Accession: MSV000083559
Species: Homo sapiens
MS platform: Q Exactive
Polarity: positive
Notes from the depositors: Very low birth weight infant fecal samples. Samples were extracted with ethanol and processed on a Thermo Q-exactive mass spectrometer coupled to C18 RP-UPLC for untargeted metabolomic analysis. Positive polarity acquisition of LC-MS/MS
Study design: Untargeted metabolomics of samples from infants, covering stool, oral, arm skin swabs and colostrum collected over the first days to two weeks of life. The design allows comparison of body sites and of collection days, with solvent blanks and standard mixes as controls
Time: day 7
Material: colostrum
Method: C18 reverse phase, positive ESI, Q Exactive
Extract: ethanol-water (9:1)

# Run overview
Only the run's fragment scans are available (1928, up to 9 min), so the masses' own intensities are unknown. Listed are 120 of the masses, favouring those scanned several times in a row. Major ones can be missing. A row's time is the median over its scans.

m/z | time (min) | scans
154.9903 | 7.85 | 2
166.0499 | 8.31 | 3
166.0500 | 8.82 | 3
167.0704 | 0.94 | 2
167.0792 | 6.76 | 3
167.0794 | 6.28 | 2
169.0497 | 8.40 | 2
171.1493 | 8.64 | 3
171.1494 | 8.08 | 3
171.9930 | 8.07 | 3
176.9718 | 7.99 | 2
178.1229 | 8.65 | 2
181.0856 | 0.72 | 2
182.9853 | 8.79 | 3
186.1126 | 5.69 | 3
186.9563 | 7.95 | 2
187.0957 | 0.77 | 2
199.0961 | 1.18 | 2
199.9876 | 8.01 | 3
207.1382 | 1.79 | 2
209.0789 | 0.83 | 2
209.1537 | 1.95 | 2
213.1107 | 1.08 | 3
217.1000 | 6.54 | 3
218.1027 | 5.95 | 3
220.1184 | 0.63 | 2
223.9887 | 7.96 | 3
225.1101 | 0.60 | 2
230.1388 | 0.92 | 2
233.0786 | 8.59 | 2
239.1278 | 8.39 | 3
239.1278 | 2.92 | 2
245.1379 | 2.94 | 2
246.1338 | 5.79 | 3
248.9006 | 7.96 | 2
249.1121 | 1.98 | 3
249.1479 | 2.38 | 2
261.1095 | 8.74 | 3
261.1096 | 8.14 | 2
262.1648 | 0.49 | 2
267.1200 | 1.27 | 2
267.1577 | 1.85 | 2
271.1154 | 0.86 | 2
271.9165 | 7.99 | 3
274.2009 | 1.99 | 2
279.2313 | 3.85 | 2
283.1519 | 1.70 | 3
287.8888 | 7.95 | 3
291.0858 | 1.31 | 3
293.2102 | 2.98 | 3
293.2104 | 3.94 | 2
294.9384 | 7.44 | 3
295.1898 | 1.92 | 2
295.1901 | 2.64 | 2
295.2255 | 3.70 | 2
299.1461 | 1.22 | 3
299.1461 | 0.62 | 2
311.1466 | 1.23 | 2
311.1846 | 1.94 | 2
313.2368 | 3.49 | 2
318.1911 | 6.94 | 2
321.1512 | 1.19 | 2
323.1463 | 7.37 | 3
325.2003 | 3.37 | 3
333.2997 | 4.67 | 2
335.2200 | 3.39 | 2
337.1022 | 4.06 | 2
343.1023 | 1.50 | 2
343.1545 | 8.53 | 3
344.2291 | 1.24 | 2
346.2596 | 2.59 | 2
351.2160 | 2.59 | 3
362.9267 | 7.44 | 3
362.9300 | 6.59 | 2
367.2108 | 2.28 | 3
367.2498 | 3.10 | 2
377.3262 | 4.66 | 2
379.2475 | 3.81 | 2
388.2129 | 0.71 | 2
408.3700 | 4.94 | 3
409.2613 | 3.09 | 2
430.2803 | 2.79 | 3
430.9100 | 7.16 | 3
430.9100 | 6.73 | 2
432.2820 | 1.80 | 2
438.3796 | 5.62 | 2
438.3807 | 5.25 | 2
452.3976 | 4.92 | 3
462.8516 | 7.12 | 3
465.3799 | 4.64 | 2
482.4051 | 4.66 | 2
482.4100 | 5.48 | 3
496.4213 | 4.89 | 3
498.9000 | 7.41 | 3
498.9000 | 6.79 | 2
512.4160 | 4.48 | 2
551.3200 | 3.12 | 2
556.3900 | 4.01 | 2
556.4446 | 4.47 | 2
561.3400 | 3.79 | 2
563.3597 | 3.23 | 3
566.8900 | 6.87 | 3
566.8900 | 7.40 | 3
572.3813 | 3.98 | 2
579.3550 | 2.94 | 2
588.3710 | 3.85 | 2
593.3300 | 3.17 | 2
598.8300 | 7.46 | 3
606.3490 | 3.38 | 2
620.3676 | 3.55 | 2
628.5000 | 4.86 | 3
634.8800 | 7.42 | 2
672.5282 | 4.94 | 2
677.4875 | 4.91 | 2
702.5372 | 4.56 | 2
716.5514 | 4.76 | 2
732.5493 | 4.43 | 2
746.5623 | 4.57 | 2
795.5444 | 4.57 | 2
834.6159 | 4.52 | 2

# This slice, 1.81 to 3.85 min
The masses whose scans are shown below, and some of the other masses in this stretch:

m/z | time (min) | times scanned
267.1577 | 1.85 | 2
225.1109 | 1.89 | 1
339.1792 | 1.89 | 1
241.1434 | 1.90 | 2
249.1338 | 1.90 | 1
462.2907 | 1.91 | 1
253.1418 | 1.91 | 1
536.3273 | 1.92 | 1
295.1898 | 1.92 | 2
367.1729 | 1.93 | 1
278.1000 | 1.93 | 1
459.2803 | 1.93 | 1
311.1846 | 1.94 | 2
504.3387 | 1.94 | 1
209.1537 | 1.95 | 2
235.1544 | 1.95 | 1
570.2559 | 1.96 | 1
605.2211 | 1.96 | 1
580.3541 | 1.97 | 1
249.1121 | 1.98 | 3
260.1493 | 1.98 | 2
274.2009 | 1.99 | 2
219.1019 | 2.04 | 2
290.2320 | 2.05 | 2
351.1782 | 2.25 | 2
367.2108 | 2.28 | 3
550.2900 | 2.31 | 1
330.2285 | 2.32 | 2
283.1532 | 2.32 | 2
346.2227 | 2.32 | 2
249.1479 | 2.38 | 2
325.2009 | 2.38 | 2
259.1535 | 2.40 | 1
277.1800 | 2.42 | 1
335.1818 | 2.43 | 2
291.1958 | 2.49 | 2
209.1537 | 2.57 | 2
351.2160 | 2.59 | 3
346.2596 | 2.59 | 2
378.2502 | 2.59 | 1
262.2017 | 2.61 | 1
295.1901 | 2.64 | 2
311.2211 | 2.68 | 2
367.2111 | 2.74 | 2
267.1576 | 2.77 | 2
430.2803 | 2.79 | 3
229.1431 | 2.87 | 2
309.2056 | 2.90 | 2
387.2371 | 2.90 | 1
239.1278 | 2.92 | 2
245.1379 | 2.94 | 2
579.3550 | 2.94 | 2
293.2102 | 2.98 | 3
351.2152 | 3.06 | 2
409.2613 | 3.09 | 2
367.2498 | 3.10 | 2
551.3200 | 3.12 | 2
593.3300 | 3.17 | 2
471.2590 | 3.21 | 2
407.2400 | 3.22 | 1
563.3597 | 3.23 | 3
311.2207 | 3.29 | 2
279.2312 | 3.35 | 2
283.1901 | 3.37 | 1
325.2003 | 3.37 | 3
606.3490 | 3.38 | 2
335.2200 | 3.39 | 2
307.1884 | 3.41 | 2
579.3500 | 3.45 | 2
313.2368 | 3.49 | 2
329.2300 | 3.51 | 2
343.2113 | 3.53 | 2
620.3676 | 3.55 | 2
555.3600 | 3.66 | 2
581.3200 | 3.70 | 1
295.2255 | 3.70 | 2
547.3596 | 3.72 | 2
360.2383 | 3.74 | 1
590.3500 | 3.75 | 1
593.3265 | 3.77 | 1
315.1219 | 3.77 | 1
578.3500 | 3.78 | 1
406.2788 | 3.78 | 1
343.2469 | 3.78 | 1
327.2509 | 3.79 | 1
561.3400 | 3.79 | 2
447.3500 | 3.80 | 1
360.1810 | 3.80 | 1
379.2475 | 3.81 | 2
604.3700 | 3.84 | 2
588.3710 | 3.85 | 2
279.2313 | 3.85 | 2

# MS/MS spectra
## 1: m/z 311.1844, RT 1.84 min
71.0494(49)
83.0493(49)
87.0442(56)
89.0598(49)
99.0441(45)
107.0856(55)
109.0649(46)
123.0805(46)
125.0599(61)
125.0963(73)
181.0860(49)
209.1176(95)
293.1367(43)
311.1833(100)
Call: Ion formula probably C15H28NaO5+. This ion alone may not settle the call.
Fragment ions: 71.0494 C4H7O+ | 83.0493 C5H7O+ | 87.0442 C4H7O2+ | 89.0598 C4H9O2+ | 99.0441 C5H7O2+ | 107.0856 C8H11+ | 109.0649 C7H9O+ | 125.0599 C7H9O2+ | 209.1176 C12H17O3+ | 311.1833 C15H28NaO5+ (precursor)

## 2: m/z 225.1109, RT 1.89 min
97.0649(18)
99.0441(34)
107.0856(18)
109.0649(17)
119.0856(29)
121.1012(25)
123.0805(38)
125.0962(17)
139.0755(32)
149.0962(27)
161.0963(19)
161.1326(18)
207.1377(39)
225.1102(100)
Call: Low-mass fragments fit 119.0856 C9H11+, 109.0649 C7H9O+, 107.0856 C8H11+. No confident formula. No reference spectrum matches.

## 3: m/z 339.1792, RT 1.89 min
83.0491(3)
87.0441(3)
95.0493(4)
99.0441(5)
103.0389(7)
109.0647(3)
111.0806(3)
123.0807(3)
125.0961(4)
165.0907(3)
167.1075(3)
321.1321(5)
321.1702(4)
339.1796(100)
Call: Low-mass fragments fit 167.1075 C10H15O2+, 111.0806 C7H11O+, 103.0389 C4H7O3+, 95.0493 C6H7O+, 87.0441 C4H7O2+. No confident formula. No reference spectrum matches.

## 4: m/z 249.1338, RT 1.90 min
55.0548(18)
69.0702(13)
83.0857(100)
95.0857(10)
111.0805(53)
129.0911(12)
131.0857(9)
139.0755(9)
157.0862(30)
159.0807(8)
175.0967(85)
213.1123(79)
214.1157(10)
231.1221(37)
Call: A weak lead: MG 8:1;O2, C11H20O6, [M+H]+.
Fragment ions: 55.0548 C4H7+ | 69.0702 C5H9+ | 83.0857 C6H11+ | 95.0857 C7H11+ | 111.0805 C7H11O+ | 129.0911 C7H13O2+ | 131.0857 C10H11+ | 139.0755 C8H11O2+ | 157.0862 C8H13O3+ | 159.0807 C11H11O+ | 175.0967 C8H15O4+ | 213.1123 C11H17O4+ | 231.1221 C11H19O5+

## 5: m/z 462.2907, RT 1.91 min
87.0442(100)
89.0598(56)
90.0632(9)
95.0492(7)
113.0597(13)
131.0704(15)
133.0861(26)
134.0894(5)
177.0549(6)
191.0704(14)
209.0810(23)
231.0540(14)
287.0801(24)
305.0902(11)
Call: Ion C19H44NO11+, likely [M+NH4]+ of C19H40O11; structure open. Likely class: Organooxygen compounds.
Possible structures for C19H40O11 [M+NH4]+ (probability): 18% COC(O)COCCOCCOCCOCCOCCOCCOCCOCCO | 5% OCCOCCOCCOCCOCCOCCOCCOCCOCCOCO | 77% not listed
Fragment ions: 87.0442 C4H7O2+ | 89.0598 C4H9O2+ | 95.0492 C6H7O+ | 113.0597 C6H9O2+ | 131.0704 C6H11O3+ | 133.0861 C6H13O3+ | 177.0549 C10H9O3+ | 191.0704 C11H11O3+ | 209.0810 C11H13O4+

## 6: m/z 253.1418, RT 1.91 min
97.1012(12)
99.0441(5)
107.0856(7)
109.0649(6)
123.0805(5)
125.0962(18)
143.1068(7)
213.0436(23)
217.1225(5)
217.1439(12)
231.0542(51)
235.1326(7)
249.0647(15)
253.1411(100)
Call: Low-mass fragments fit 143.1068 C8H15O2+, 109.0649 C7H9O+, 107.0856 C8H11+, 97.1012 C7H13+. No confident formula. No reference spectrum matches.

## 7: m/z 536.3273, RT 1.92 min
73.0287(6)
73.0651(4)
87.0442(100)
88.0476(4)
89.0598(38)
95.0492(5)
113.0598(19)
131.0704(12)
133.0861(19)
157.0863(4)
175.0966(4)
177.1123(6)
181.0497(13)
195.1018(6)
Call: Ion C22H50NO13+, likely [M+NH4]+ of C22H46O13; structure open.
Fragment ions: 73.0287 C3H5O2+ | 87.0442 C4H7O2+ | 89.0598 C4H9O2+ | 95.0492 C6H7O+ | 113.0598 C6H9O2+ | 131.0704 C6H11O3+ | 133.0861 C6H13O3+ | 177.1123 C8H17O4+ | 181.0497 C9H9O4+ | 195.1018 C11H15O3+

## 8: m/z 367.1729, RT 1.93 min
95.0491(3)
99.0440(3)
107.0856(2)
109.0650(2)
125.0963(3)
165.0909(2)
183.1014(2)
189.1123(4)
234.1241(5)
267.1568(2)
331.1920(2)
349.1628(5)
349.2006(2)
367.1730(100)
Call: Ion formula probably C17H28NaO7+.
Fragment ions: 95.0491 C6H7O+ | 99.0440 C5H7O2+ | 107.0856 C8H11+ | 109.0650 C7H9O+ | 165.0909 C10H13O2+ | 183.1014 C10H15O3+ | 189.1123 C9H17O4+ | 267.1568 C13H24NaO4+ | 349.1628 C17H26NaO6+ | 367.1730 C17H28NaO7+ (precursor)

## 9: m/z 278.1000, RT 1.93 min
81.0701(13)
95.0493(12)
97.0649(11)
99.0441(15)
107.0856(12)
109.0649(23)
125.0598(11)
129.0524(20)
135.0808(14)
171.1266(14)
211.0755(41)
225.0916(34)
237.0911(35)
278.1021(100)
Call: Low-mass fragments fit 107.0856 C8H11+, 97.0649 C6H9O+, 95.0493 C6H7O+, 81.0701 C6H9+. No confident formula. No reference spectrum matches.

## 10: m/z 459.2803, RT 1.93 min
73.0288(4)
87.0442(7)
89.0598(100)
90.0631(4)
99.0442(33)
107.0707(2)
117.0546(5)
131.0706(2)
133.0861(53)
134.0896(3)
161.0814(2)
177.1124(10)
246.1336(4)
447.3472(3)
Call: [M+H]+ of C20H42O11, probably decaethylene glycol, OCCOCCOCCOCCOCCOCCOCCOCCOCCOCCO.
Possible structures for C20H42O11 [M+H]+ (probability): 76% decaethylene glycol, OCCOCCOCCOCCOCCOCCOCCOCCOCCOCCO | 24% not listed
Fragment ions: 87.0442 C4H7O2+ | 89.0598 C4H9O2+ (*CCOCCO) | 99.0442 C5H7O2+ | 117.0546 C5H9O3+ | 133.0861 C6H13O3+ (*CCOCCOCCO) | 177.1124 C8H17O4+ (*CCOCCOCCOCCO)

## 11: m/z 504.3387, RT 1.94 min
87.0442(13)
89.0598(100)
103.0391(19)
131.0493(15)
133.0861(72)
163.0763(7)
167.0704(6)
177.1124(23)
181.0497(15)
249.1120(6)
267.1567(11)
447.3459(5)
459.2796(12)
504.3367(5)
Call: Tentatively CCOCCOCCOCCOCCOCCOCCOCCOCCOCCOCCO (C22H46O11, [M+NH4]+).
Possible structures for C22H46O11 [M+NH4]+ (probability): 59% CCOCCOCCOCCOCCOCCOCCOCCOCCOCCOCCO | 3% OCCOCCOCCOCCOCCCCOCCOCCOCCOCCOCCO | 38% not listed
Fragment ions: 87.0442 C4H7O2+ | 89.0598 C4H9O2+ | 103.0391 C4H7O3+ | 131.0493 C9H7O+ | 133.0861 C6H13O3+ | 163.0763 C10H11O2+ | 167.0704 C9H11O3+ | 177.1124 C8H17O4+ | 181.0497 C9H9O4+ | 249.1120 C14H17O4+ | 459.2796 C20H43O11+ | 504.3367 C22H50NO11+ (precursor)

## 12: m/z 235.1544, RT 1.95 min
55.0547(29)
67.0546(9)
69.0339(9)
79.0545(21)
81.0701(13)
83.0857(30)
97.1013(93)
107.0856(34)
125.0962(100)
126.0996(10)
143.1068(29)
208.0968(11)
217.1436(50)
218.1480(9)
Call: A weak lead: MG 8:0;O, C11H22O5, [M+H]+.
Fragment ions: 55.0547 C4H7+ | 67.0546 C5H7+ | 69.0339 C4H5O+ | 79.0545 C6H7+ | 81.0701 C6H9+ | 83.0857 C6H11+ | 97.1013 C7H13+ | 107.0856 C8H11+ | 143.1068 C8H15O2+ | 217.1436 C11H21O4+

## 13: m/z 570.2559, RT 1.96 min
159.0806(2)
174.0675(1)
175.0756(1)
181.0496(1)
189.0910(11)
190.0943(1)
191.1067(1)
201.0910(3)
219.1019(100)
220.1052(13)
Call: Tentatively 5'-Methoxyisolariciresinol 3alpha-O-beta-glucopyranoside, COc1cc2c(cc1O)C(c1cc(OC)c(O)c(OC)c1)C(COC1OC(CO)C(O)C(O)C1O)C(CO)C2 or a related isomer (C27H36O12, [M+NH4]+).
Possible structures for C27H36O12 [M+NH4]+ (probability): 18% 5'-Methoxyisolariciresinol 3alpha-O-beta-glucopyranoside, COc1cc2c(cc1O)C(c1cc(OC)c(O)c(OC)c1)C(COC1OC(CO)C(O)C(O)C1O)C(CO)C2 | 13% Lyoniside, COc1cc(C2c3c(cc(OC)c(O)c3OC)CC(CO)C2COC2OCC(O)C(O)C2O)cc(OC)c1O | 69% not listed
Fragment ions: 189.0910 C12H13O2+ | 219.1019 C13H15O3+

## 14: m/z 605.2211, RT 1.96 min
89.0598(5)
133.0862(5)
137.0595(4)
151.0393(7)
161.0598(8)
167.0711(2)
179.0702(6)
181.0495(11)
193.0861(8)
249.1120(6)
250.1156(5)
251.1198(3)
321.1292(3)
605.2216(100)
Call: Tentatively Lyoniresinol 9'-glucoside, COc1cc(C2c3c(cc(OC)c(O)c3OC)CC(CO)C2COC2OC(CO)C(O)C(O)C2O)cc(OC)c1O or a related isomer (C28H38O13, [M+Na]+).
Possible structures for C28H38O13 [M+Na]+ (probability): 36% Lyoniresinol 9'-glucoside, COc1cc(C2c3c(cc(OC)c(O)c3OC)CC(CO)C2COC2OC(CO)C(O)C(O)C2O)cc(OC)c1O | 5% Lyoniresinol 9-glucoside, COc1cc(C2c3c(cc(OC)c(O)c3OC)CC(COC3OC(CO)C(O)C(O)C3O)C2CO)cc(OC)c1O | 59% not listed
Fragment ions: 89.0598 C4H9O2+ | 133.0862 C6H13O3+ | 137.0595 C8H9O2+ | 151.0393 C8H7O3+ | 161.0598 C10H9O2+ | 167.0711 C9H11O3+ | 179.0702 C10H11O3+ | 181.0495 C9H9O4+ | 193.0861 C11H13O3+ | 249.1120 C14H17O4+ | 321.1292 C24H17O+ | 605.2216 C28H38NaO13+ (precursor)

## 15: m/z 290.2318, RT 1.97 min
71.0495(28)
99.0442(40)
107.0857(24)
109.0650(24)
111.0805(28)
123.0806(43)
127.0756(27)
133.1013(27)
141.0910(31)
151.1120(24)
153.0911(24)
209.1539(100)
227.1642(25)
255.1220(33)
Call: Ion formula probably C15H32NO4+.
Fragment ions: 71.0495 C4H7O+ | 99.0442 C5H7O2+ | 107.0857 C8H11+ | 109.0650 C7H9O+ | 111.0805 C7H11O+ | 127.0756 C7H11O2+ | 133.1013 C10H13+ | 141.0910 C8H13O2+ | 151.1120 C10H15O+ | 153.0911 C9H13O2+ | 209.1539 C13H21O2+ | 227.1642 C13H23O3+

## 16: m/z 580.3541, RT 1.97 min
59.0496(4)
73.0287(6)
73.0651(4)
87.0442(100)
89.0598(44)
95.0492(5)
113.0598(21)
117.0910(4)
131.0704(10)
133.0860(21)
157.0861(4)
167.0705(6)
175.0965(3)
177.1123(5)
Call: Ion formula probably C24H54NO14+.
Possible structures for C24H50O14 [M+NH4]+ (probability): 20% OCCOCCOCCOCCOCCOCCOCCOCCOCCOCCOCCOCCOO | 4% OCCOCCOCCOCCOCCOCCOOCCOCCOCCOCCOCCOCCO | 76% not listed
Fragment ions: 73.0287 C3H5O2+ | 73.0651 C4H9O+ | 87.0442 C4H7O2+ | 89.0598 C4H9O2+ | 95.0492 C6H7O+ | 113.0598 C6H9O2+ | 117.0910 C6H13O2+ | 131.0704 C6H11O3+ | 133.0860 C6H13O3+ | 157.0861 C8H13O3+ | 167.0705 C9H11O3+ | 177.1123 C8H17O4+

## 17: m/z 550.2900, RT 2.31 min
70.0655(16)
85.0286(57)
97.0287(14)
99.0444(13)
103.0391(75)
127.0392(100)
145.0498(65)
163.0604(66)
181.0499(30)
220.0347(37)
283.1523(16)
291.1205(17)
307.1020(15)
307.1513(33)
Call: Low-mass fragments fit 127.0392 C6H7O3+, 103.0391 C4H7O3+, 99.0444 C5H7O2+, 97.0287 C5H5O2+, 85.0286 C4H5O2+, 70.0655 C4H8N+. Commonly read as 70.0655 (proline immonium), though other structures fit. No confident formula. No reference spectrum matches.

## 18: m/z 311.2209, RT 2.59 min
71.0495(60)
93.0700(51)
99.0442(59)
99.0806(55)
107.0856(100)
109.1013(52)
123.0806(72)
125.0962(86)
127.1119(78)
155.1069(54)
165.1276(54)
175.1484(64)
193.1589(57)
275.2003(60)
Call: Ion formula C18H31O4+; adduct and structure open.
Fragment ions: 71.0495 C4H7O+ | 93.0700 C7H9+ | 99.0442 C5H7O2+ | 99.0806 C6H11O+ | 107.0856 C8H11+ | 109.1013 C8H13+ | 127.1119 C8H15O+ | 155.1069 C9H15O2+ | 165.1276 C11H17O+ | 175.1484 C13H19+ | 193.1589 C13H21O+ | 275.2003 C18H27O2+

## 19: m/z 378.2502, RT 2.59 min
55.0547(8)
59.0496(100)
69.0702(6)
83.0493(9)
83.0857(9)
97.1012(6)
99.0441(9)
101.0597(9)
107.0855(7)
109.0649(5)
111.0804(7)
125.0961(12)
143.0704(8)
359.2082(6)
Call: Ion C18H36NO7+, likely [M+NH4]+ of C18H32O7; structure open.
Fragment ions: 55.0547 C4H7+ | 59.0496 C3H7O+ | 69.0702 C5H9+ | 83.0493 C5H7O+ | 83.0857 C6H11+ | 97.1012 C7H13+ | 99.0441 C5H7O2+ | 101.0597 C5H9O2+ | 107.0855 C8H11+ | 109.0649 C7H9O+ | 111.0804 C7H11O+ | 143.0704 C7H11O3+

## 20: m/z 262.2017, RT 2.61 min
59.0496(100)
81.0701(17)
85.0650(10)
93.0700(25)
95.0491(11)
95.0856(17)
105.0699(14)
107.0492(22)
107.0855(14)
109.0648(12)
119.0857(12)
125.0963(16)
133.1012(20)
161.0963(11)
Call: Ion C13H28NO4+, likely [M+NH4]+ of C13H24O4; structure open.
Fragment ions: 59.0496 C3H7O+ | 81.0701 C6H9+ | 85.0650 C5H9O+ | 93.0700 C7H9+ | 95.0491 C6H7O+ | 95.0856 C7H11+ | 105.0699 C8H9+ | 107.0492 C7H7O+ | 107.0855 C8H11+ | 109.0648 C7H9O+ | 119.0857 C9H11+ | 133.1012 C10H13+

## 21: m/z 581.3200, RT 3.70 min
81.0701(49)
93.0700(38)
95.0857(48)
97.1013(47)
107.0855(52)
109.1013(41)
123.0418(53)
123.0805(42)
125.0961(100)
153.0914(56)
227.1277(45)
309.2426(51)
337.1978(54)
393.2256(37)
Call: Low-mass fragments fit 109.1013 C8H13+, 107.0855 C8H11+, 97.1013 C7H13+, 95.0857 C7H11+, 93.0700 C7H9+, 81.0701 C6H9+. No confident formula. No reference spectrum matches.

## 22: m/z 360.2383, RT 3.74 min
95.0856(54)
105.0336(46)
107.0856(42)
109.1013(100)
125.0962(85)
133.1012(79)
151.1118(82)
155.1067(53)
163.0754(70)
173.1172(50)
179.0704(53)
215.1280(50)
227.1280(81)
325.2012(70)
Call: Ion formula probably C18H34NO6+. This scan alone may not settle the call.
Fragment ions: 95.0856 C7H11+ | 105.0336 C7H5O+ | 107.0856 C8H11+ | 109.1013 C8H13+ | 133.1012 C10H13+ | 151.1118 C10H15O+ | 155.1067 C9H15O2+ | 163.0754 C10H11O2+ | 173.1172 C9H17O3+ | 179.0704 C10H11O3+ | 215.1280 C11H19O4+ | 227.1280 C12H19O4+ | 325.2012 C18H29O5+

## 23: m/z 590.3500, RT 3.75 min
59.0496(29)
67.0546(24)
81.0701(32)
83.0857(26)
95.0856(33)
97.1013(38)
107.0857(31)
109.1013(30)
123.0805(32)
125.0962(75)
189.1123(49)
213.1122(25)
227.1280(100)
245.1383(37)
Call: Low-mass fragments fit 109.1013 C8H13+, 107.0857 C8H11+, 97.1013 C7H13+, 95.0856 C7H11+, 83.0857 C6H11+, 81.0701 C6H9+, 67.0546 C5H7+, 59.0496 C3H7O+. Tentative formulas, best first: C36H48NO6+, score 0.08. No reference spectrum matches.

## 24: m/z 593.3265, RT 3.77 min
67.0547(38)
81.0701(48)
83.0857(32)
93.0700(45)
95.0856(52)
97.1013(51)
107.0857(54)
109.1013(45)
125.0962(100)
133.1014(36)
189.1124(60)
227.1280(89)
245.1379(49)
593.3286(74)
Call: Low-mass fragments fit 133.1014 C10H13+, 109.1013 C8H13+, 107.0857 C8H11+, 97.1013 C7H13+, 95.0856 C7H11+, 93.0700 C7H9+, 83.0857 C6H11+, 81.0701 C6H9+, 67.0547 C5H7+. Tentative formulas, best first: C39H45O5+, score 0.43. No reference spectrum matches.

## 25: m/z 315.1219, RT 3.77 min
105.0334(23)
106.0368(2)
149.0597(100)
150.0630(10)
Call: [M+H]+ of C18H18O5, probably Diethylene glycol dibenzoate, O=C(OCCOCCOC(=O)c1ccccc1)c1ccccc1.
Possible structures for C18H18O5 [M+H]+ (probability): 84% Diethylene glycol dibenzoate, O=C(OCCOCCOC(=O)c1ccccc1)c1ccccc1 | 16% not listed
Fragment ions: 105.0334 C7H5O+ benzoyl | 149.0597 C9H9O2+ (*CCOC(=O)c1ccccc1)

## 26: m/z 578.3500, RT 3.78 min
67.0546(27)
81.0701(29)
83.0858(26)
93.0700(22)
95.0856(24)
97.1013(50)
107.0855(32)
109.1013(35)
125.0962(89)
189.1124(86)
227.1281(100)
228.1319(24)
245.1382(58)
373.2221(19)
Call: Ion formula probably C28H52NO11+.
Fragment ions: 67.0546 C5H7+ | 81.0701 C6H9+ | 83.0858 C6H11+ | 93.0700 C7H9+ | 95.0856 C7H11+ | 97.1013 C7H13+ | 107.0855 C8H11+ | 109.1013 C8H13+ | 189.1124 C9H17O4+ | 227.1281 C12H19O4+ | 245.1382 C12H21O5+ | 373.2221 C19H33O7+

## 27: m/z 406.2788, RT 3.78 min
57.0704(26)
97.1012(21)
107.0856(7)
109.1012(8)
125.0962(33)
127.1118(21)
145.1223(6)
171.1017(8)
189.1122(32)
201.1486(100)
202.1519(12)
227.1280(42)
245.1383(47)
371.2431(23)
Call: Ion formula probably C20H40NO7+.
Fragment ions: 57.0704 C4H9+ | 97.1012 C7H13+ | 107.0856 C8H11+ | 109.1012 C8H13+ | 127.1118 C8H15O+ | 145.1223 C8H17O2+ | 171.1017 C9H15O3+ | 189.1122 C9H17O4+ | 201.1486 C11H21O3+ | 245.1383 C12H21O5+ | 371.2431 C20H35O6+

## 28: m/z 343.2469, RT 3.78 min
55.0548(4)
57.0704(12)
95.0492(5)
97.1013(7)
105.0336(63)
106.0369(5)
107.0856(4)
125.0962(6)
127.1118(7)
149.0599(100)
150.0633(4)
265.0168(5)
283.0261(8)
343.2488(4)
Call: Ion formula probably C19H35O5+. This scan alone may not settle the call.
Fragment ions: 55.0548 C4H7+ | 57.0704 C4H9+ | 95.0492 C6H7O+ | 97.1013 C7H13+ | 105.0336 C7H5O+ | 127.1118 C8H15O+ | 149.0599 C9H9O2+ | 343.2488 C19H35O5+ (precursor)

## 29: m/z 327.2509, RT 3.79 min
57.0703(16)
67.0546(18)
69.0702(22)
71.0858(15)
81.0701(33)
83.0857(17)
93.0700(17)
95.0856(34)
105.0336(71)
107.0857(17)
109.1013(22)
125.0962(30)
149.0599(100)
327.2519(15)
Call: Ion C19H35O4+, likely [M+H]+ of C19H34O4; structure open.
Fragment ions: 57.0703 C4H9+ | 67.0546 C5H7+ | 69.0702 C5H9+ | 71.0858 C5H11+ | 81.0701 C6H9+ | 83.0857 C6H11+ | 93.0700 C7H9+ | 95.0856 C7H11+ | 105.0336 C7H5O+ | 107.0857 C8H11+ | 109.1013 C8H13+ | 149.0599 C9H9O2+ | 327.2519 C19H35O4+ (precursor)

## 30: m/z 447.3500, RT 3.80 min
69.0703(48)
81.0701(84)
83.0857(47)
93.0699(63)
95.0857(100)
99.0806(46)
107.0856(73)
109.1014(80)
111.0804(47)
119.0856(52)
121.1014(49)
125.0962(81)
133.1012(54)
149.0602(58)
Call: Low-mass fragments fit 133.1012 C10H13+, 119.0856 C9H11+, 109.1014 C8H13+, 107.0856 C8H11+, 99.0806 C6H11O+, 95.0857 C7H11+, 93.0699 C7H9+, 83.0857 C6H11+, 81.0701 C6H9+, 69.0703 C5H9+. Tentative formulas, best first: C25H51O4S+, score 0.38. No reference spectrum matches.

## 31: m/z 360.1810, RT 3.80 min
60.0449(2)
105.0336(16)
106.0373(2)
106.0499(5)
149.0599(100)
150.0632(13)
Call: Ion formula probably C20H26NO5+.
Fragment ions: 105.0336 C7H5O+ | 106.0499 C3H8NO3+ | 149.0599 C9H9O2+

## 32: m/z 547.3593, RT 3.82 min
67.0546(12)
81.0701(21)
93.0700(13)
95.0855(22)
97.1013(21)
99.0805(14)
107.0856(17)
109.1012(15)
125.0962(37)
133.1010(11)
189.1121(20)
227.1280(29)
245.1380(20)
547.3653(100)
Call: Low-mass fragments fit 133.1010 C10H13+, 109.1012 C8H13+, 107.0856 C8H11+, 97.1013 C7H13+, 95.0855 C7H11+, 93.0700 C7H9+, 81.0701 C6H9+, 67.0546 C5H7+. Tentative formulas, best first: C27H51N2O9+, score 0.35. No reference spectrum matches.

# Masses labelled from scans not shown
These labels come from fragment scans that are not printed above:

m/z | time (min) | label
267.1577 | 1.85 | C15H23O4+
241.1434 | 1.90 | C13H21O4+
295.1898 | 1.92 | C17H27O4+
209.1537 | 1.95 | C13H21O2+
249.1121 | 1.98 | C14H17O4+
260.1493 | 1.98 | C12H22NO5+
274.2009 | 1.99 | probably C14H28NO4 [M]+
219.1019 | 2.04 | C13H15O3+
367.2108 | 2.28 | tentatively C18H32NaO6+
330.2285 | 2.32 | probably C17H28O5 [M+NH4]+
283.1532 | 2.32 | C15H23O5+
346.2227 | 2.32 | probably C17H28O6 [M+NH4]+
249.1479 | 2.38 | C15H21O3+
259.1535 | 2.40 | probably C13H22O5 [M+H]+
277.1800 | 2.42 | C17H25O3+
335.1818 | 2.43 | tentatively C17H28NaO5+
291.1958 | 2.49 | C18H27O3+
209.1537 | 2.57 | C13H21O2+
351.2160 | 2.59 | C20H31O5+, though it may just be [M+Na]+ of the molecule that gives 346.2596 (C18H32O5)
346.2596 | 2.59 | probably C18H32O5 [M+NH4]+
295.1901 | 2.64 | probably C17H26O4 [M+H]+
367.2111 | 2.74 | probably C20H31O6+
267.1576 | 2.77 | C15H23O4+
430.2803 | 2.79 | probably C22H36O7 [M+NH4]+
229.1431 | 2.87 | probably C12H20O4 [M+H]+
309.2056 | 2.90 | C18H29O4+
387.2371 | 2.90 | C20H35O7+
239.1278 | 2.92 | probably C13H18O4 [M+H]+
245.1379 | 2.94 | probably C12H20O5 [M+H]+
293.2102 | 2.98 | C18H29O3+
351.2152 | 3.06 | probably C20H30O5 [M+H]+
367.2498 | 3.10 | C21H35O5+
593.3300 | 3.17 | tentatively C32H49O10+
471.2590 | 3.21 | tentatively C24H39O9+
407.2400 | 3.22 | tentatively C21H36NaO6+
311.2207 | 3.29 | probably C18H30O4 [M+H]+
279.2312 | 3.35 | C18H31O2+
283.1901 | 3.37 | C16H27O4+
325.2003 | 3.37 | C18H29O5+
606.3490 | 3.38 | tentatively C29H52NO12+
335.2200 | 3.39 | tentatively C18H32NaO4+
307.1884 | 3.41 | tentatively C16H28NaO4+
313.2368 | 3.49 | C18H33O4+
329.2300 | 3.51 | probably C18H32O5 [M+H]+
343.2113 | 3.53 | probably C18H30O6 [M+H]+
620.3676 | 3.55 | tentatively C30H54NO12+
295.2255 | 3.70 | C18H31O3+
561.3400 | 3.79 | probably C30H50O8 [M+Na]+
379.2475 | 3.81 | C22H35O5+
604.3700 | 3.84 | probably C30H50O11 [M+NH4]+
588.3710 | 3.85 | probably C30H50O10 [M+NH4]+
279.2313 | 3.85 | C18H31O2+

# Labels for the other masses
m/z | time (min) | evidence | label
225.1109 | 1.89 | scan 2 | unassigned
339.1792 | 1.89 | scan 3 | unassigned
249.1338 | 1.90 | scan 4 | tentatively MG 8:1;O2, C11H20O6 [M+H]+
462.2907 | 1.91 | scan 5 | probably C19H40O11 [M+NH4]+
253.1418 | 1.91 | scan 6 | unassigned
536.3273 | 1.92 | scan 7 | probably C22H46O13 [M+NH4]+, in a PEG-type series, so probably a contaminant
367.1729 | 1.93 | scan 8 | tentatively C17H28NaO7+
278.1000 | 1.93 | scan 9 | unassigned
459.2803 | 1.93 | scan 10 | likely decaethylene glycol, C20H42O11 [M+H]+, usually a lab contaminant
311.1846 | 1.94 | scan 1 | tentatively C15H28NaO5+
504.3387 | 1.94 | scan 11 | tentatively CCOCCOCCOCCOCCOCCOCCOCCOCCOCCOCCO, C22H46O11 [M+NH4]+, usually a lab contaminant
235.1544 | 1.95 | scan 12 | tentatively MG 8:0;O, C11H22O5 [M+H]+
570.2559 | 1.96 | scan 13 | tentatively 5'-Methoxyisolariciresinol 3alpha-O-beta-glucopyranoside or an isomer, C27H36O12 [M+NH4]+
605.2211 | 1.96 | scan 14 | tentatively Lyoniresinol 9'-glucoside or an isomer, C28H38O13 [M+Na]+
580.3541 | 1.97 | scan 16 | tentatively C24H54NO14+, in a PEG-type series, so probably a contaminant
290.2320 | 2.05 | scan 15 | tentatively C15H32NO4+
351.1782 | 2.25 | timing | probably [M+Na]+ of the molecule that gives 346.2227 (C17H28O6)
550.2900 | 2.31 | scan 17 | unassigned
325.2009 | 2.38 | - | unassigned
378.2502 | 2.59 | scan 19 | probably C18H32O7 [M+NH4]+
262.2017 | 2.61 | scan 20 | probably C13H24O4 [M+NH4]+
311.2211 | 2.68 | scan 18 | C18H31O4+
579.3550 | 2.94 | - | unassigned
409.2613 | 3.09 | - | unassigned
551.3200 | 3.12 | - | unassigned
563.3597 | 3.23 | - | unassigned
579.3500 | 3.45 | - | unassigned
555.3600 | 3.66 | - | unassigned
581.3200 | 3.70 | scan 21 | unassigned
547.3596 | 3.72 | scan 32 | unassigned
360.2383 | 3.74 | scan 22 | tentatively C18H34NO6+
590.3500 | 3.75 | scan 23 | unassigned
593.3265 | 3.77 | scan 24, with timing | probably [M+Na]+ of the molecule that gives 588.3710 (C30H50O10)
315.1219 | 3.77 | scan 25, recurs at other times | likely Diethylene glycol dibenzoate, C18H18O5 [M+H]+, usually a lab contaminant (perhaps background, or a peak's tail)
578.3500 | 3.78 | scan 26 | tentatively C28H52NO11+
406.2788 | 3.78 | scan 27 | tentatively C20H40NO7+
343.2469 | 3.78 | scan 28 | tentatively C19H35O5+
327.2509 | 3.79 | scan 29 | probably C19H34O4 [M+H]+
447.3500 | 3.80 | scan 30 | unassigned
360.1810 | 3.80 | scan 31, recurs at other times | tentatively C20H26NO5+ (perhaps background, or a peak's tail)

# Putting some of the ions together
- At 2.32 min, 2 masses probably come from one molecule, C17H28O6: 346.2227 [M+NH4]+ and 351.1782 [M+Na]+.
- At 3.85 min, 2 masses probably come from one molecule, C30H50O10: 588.3710 [M+NH4]+ and 593.3265 [M+Na]+.